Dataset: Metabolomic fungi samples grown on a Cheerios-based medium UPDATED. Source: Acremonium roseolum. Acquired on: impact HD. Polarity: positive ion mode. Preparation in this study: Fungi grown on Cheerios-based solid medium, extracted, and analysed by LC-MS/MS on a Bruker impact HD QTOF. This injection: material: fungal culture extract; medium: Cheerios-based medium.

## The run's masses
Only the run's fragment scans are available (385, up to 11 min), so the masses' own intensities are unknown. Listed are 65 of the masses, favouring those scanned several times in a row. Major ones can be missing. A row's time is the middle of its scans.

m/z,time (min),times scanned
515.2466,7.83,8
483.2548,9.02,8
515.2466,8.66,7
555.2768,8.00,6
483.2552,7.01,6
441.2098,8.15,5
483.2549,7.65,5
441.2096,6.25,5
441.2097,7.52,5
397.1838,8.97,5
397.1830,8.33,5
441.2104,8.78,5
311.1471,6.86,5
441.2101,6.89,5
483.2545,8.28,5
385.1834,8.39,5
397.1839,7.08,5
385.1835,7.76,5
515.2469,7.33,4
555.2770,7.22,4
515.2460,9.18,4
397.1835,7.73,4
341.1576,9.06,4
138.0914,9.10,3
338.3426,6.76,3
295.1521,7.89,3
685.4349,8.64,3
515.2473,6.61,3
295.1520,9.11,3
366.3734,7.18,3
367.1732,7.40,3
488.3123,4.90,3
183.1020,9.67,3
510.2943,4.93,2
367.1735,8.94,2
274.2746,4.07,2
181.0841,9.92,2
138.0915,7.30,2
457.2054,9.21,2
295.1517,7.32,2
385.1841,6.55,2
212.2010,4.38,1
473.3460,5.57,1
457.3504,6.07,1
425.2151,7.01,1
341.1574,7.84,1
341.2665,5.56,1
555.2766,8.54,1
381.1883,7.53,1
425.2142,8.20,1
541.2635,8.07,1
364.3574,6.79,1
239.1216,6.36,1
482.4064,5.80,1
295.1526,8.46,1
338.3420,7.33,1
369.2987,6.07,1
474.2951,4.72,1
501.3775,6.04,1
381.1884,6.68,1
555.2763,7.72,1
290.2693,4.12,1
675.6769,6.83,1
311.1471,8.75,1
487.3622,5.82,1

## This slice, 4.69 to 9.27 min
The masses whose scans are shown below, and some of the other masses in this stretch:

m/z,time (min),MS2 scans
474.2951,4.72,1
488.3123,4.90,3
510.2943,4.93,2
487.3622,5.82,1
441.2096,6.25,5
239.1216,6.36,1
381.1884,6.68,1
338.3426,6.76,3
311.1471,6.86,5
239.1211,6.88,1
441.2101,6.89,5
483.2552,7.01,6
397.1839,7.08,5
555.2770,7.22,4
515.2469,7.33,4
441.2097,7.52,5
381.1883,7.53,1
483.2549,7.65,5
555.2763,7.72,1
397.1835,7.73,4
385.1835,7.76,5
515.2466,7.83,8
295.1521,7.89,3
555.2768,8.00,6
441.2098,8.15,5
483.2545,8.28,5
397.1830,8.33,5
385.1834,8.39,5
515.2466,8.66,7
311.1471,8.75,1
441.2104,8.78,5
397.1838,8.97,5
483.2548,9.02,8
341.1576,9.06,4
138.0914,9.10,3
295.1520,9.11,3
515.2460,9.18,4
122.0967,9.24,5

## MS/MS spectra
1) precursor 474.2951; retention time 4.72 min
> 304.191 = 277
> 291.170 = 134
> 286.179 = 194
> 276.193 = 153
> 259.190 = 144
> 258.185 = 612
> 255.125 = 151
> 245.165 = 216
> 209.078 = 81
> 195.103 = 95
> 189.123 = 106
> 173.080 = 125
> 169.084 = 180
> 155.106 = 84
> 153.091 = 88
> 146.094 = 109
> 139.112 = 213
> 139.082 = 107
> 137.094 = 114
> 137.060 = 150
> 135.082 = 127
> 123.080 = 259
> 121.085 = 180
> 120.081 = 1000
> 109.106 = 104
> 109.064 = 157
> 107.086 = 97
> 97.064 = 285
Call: [M+H]+ of C26H39N3O5; a weak lead is Beauveriolide VII, CCCCC(C)C1CC(=O)NC(Cc2ccccc2)C(=O)NC(C)C(=O)NC(C(C)C)C(=O)O1 or something close to it. Confidence 0.69.
Assigned peaks: 304.191 = C18H26NO3+ (loss of C8H14N2O2); 291.170 = C16H23N2O3+ (loss of C10H17NO2); 286.179 = C18H24NO2+ (loss of C8H16N2O3); 276.193 = C17H26NO2+ (loss of C9H14N2O3); 258.185 = C17H24NO+; 245.165 = C15H21N2O+; 189.123 = C8H17N2O3+; 173.080 = C8H13O4+; 169.084 = C7H11N3O2+•; 155.106 = C9H15O2+; 153.091 = C9H13O2+; 139.112 = C9H15O+; 137.094 = C7H11N3+•; 120.081 = C8H10N+; 109.064 = C7H9O+; 107.086 = C8H11+; 97.064 = C6H9O+

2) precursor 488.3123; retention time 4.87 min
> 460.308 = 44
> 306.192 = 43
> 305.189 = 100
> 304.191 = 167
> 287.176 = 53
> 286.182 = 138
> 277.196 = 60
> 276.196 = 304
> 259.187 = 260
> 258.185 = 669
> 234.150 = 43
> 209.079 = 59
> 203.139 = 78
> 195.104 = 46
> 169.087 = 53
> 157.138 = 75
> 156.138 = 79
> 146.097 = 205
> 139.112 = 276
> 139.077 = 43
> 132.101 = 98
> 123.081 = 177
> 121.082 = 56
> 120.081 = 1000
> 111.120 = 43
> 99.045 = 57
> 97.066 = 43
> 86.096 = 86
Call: [M+H]+ of C27H41N3O5; a weak lead is Beauveriolide III, CCCCC(C)C1CC(O)=NC(Cc2ccccc2)C(O)=NC(C)C(O)=NC(C(C)CC)C(=O)O1 or something close to it. Confidence 0.51.
Assigned peaks: 304.191 = C18H26NO3+ (loss of C9H16N2O2); 287.176 = C17H23N2O2+; 277.196 = C21H25+; 276.196 = C17H26NO2+; 258.185 = C17H24NO+; 234.150 = C14H20NO2+; 203.139 = C9H19N2O3+; 156.138 = C9H18NO+; 146.097 = C10H12N+; 139.112 = C9H15O+; 132.101 = C6H14NO2+; 120.081 = C8H10N+; 86.096 = C5H12N+
Ranked candidates for C27H41N3O5 [M+H]+: 0.23 Beauveriolide III, CCCCC(C)C1CC(O)=NC(Cc2ccccc2)C(O)=NC(C)C(O)=NC(C(C)CC)C(=O)O1; 0.13 Beauverolide I, CCCCC(C)C1CC(=O)NC(Cc2ccccc2)C(=O)NC(C)C(=O)NC(CC(C)C)C(=O)O1; 0.64 not listed

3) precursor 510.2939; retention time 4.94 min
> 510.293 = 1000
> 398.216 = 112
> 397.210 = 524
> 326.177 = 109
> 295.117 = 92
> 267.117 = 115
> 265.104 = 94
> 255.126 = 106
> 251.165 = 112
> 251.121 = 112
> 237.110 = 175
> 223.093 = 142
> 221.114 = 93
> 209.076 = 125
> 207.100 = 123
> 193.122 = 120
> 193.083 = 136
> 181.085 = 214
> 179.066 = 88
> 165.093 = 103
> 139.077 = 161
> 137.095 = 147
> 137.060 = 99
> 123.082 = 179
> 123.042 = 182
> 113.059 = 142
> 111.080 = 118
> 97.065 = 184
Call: Comes out with scan 2, and the two masses fit one molecule, C27H41N3O5, as [M+H]+ there and [M+Na]+ here. So this ion is probably C27H41N3NaO5+.
Assigned peaks: 510.293 = C27H41N3NaO5+ precursor; 326.177 = C20H24NO3+ (loss of C7H17N2NaO2); 265.104 = C12H18NaO5+; 251.165 = C15H23O3+; 223.093 = C10H16NaO4+; 193.122 = C12H17O2+; 137.095 = C9H13O+; 113.059 = C6H9O2+; 111.080 = C7H11O+; 97.065 = C6H9O+

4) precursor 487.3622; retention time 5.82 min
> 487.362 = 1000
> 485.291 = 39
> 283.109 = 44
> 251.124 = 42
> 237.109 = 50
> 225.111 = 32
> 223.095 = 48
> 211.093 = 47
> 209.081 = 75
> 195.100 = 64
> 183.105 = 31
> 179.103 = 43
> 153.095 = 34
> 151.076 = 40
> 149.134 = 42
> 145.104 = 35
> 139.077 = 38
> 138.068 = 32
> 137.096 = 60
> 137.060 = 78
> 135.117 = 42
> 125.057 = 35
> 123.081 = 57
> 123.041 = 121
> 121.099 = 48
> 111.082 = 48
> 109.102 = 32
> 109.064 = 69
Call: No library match. No formula scored well. Fragments with one fitting formula: 135.117 C10H15+.

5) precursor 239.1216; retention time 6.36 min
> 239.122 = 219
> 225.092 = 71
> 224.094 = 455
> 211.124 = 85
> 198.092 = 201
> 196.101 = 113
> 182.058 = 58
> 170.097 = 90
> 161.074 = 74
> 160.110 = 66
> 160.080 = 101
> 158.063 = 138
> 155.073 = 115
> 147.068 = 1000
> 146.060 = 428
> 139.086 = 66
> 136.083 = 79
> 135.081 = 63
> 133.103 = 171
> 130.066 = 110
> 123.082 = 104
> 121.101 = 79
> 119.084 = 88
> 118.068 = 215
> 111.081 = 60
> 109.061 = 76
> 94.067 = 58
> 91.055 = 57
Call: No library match. No formula scored well. Fragments with one fitting formula: 135.081 C9H11O+, 121.101 C9H13+, 111.081 C7H11O+.

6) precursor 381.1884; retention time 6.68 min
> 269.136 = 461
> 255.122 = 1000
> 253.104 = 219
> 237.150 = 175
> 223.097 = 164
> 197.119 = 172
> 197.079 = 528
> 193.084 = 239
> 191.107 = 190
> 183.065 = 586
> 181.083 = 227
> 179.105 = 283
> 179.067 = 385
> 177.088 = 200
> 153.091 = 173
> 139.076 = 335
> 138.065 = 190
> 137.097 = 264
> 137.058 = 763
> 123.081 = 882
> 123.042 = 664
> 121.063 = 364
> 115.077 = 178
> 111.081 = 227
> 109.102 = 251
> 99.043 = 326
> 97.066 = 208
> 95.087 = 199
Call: Ion formula probably C18H30NaO7+. This spectrum alone may not be enough to confirm it. Confidence 0.65.
Assigned peaks: 253.104 = C11H18NaO5+ (loss of C7H12O2); 237.150 = C14H21O3+ (loss of C4H9NaO4); 223.097 = C12H15O4+; 191.107 = C12H15O2+; 177.088 = C9H14NaO2+; 153.091 = C9H13O2+; 139.076 = C8H11O2+; 111.081 = C7H11O+; 99.043 = C5H7O2+; 97.066 = C6H9O+

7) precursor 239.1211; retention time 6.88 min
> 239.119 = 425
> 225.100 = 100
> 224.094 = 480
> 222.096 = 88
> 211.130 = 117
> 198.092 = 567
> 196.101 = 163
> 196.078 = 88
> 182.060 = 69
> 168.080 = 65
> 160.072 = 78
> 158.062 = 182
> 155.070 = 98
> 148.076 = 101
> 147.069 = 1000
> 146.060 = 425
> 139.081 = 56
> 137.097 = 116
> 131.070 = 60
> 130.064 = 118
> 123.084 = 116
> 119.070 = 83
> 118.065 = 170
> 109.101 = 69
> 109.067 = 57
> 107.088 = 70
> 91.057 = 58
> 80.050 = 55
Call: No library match. No formula scored well. Fragments with one fitting formula: 118.065 C8H8N+, 109.101 C8H13+, 80.050 C5H6N+.

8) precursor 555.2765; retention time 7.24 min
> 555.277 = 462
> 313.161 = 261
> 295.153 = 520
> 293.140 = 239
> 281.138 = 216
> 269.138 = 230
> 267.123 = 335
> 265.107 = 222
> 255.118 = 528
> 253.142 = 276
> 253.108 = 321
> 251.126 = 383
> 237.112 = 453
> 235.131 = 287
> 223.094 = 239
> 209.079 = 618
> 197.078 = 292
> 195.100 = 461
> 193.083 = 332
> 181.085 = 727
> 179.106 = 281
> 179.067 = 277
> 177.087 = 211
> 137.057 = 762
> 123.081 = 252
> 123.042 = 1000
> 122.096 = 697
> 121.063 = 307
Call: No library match. Ranked ion formulas (unconfirmed): C26H44NaO11+ 0.12.

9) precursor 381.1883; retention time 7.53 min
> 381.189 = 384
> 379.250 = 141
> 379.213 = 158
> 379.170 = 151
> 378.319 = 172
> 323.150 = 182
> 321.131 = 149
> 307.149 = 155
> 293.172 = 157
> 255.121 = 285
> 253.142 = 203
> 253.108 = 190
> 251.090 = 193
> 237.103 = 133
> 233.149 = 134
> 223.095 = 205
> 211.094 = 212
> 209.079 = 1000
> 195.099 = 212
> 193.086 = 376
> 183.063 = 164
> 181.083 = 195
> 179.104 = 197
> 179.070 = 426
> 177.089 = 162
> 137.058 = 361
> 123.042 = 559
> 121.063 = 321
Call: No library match. Ranked ion formulas (unconfirmed): C18H30NaO7+ 0.13.

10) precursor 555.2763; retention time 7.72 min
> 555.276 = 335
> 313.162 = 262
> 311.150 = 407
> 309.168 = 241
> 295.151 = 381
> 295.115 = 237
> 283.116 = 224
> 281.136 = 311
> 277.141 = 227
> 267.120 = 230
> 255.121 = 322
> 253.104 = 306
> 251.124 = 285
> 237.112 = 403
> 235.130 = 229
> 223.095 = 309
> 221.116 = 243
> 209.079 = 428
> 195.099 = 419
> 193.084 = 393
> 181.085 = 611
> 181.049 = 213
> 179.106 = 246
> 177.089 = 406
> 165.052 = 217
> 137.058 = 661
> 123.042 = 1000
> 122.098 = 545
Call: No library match. Ranked ion formulas (unconfirmed): C26H44NaO11+ 0.10.

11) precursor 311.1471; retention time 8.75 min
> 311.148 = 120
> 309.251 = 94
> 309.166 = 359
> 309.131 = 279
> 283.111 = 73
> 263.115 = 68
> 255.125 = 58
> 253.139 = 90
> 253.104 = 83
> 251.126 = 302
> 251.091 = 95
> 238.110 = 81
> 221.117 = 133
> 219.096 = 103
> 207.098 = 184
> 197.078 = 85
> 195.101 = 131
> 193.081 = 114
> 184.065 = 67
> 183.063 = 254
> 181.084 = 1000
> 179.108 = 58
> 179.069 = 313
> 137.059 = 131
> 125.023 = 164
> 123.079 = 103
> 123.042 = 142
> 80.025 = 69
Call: Ion formula probably C14H24NaO6+. This spectrum alone may not be enough to confirm it. Confidence 0.64.
Assigned peaks: 311.148 = C14H24NaO6+ precursor; 253.139 = C12H22NaO4+ (loss of C2H2O2); 253.104 = C11H18NaO5+ (loss of C3H6O); 221.117 = C13H17O3+; 207.098 = C10H16NaO3+ (loss of C4H8O3); 125.023 = C6H5O3+

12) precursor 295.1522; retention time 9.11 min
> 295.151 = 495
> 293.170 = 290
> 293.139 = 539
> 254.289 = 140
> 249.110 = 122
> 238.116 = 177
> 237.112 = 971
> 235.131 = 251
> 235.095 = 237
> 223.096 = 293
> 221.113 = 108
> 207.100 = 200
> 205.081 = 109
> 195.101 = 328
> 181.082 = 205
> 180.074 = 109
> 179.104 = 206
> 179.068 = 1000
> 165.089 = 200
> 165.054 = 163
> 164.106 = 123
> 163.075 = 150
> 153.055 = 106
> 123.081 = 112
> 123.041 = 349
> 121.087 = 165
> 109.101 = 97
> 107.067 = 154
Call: Ion formula probably C14H24NaO5+. Confidence 0.80.
Assigned peaks: 295.151 = C14H24NaO5+ precursor; 249.110 = C12H18NaO4+ (loss of C2H6O); 235.095 = C11H16NaO4+ (loss of C3H8O); 221.113 = C11H18NaO3+ (loss of C3H6O2); 179.104 = C9H16NaO2+ (loss of C5H8O3); 165.089 = C8H14NaO2+ (loss of C6H10O3); 153.055 = C8H9O3+; 121.087 = C5H13O3+ (loss of C9H11NaO2); 109.101 = C8H13+ (loss of C6H11NaO5)
Ranked candidates for C14H24O5 [M+Na]+: 0.15 1,2-bis[(4S)-2,2-dimethyl-1,3-dioxolan-4-yl]but-3-en-2-ol, C=CC(O)(CC1COC(C)(C)O1)C1COC(C)(C)O1; 0.85 not listed

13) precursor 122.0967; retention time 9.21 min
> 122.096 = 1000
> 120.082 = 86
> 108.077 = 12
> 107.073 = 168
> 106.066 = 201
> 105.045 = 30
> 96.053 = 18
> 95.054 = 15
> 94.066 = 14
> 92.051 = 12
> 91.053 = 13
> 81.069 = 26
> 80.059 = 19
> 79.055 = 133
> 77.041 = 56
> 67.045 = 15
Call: Likely formula C8H11N ([M+H]+, ion C8H12N+). Confidence 0.89. Class: Pyridines and derivatives. This scan alone may not settle the call.
Assigned peaks: 107.073 = C7H9N+•; 106.066 = C7H8N+ (loss of CH4); 94.066 = C6H8N+ (loss of C2H4); 81.069 = C6H9+ (loss of C2H3N); 79.055 = C6H7+ (loss of C2H5N)
Ranked candidates for C8H11N [M+H]+: 0.31 2,4,6-Trimethylpyridine, Cc1cc(C)nc(C)c1; 0.03 2,3,6-trimethylpyridine, Cc1ccc(C)c(C)n1; 0.66 not listed

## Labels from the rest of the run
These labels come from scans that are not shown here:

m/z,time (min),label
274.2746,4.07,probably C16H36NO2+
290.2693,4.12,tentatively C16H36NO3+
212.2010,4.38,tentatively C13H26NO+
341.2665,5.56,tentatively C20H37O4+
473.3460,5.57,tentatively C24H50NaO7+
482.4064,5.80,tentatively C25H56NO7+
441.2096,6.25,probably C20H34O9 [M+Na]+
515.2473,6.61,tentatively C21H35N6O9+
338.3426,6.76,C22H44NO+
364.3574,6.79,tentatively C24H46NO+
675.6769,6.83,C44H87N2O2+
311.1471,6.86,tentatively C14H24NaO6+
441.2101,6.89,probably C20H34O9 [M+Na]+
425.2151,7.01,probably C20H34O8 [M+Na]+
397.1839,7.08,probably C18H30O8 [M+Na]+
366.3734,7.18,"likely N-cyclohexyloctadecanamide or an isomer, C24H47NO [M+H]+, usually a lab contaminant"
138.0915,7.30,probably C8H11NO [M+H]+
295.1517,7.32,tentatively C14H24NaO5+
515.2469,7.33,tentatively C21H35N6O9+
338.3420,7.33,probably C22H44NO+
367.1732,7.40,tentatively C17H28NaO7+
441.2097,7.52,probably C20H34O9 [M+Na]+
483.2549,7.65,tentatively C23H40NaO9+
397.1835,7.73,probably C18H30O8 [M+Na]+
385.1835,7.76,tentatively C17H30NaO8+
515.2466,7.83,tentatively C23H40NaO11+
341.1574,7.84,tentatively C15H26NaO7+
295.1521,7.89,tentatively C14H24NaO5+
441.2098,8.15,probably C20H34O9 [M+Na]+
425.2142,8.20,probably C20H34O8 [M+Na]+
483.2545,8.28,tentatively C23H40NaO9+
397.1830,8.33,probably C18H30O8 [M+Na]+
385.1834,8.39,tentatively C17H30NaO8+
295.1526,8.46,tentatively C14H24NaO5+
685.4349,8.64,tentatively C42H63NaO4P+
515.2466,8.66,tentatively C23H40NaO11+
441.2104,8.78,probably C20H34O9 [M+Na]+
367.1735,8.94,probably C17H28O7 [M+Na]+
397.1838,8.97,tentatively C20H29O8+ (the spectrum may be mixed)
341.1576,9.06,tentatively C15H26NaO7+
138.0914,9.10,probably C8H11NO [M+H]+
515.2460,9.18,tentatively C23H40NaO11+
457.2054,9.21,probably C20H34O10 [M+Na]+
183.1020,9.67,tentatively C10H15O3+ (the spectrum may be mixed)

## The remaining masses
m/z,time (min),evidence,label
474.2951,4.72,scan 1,"tentatively Beauveriolide VII or an isomer, C26H39N3O5 [M+H]+"
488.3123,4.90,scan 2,"tentatively Beauveriolide III or an isomer, C27H41N3O5 [M+H]+"
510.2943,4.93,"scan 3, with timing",probably [M+Na]+ of the molecule that gives 488.3123 (tentatively Beauveriolide III or an isomer)
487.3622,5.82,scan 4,unassigned
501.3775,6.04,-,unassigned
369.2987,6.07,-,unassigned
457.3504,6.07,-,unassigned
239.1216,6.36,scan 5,unassigned
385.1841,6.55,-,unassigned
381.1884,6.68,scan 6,tentatively C18H30NaO7+
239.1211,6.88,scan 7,unassigned
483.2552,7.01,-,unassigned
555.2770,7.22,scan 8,unassigned
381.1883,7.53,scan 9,unassigned
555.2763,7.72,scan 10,unassigned
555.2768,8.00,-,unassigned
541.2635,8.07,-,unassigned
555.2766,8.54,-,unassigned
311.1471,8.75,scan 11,tentatively C14H24NaO6+
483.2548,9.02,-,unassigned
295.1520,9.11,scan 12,tentatively C14H24NaO5+
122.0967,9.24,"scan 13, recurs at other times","probably C8H11N [M+H]+ (perhaps background, or a peak's tail)"
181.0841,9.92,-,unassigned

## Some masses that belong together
- At 4.90 min, 2 masses probably come from one molecule, tentatively Beauveriolide III or an isomer (C27H41N3O5): 488.3123 [M+H]+ and 510.2943 [M+Na]+.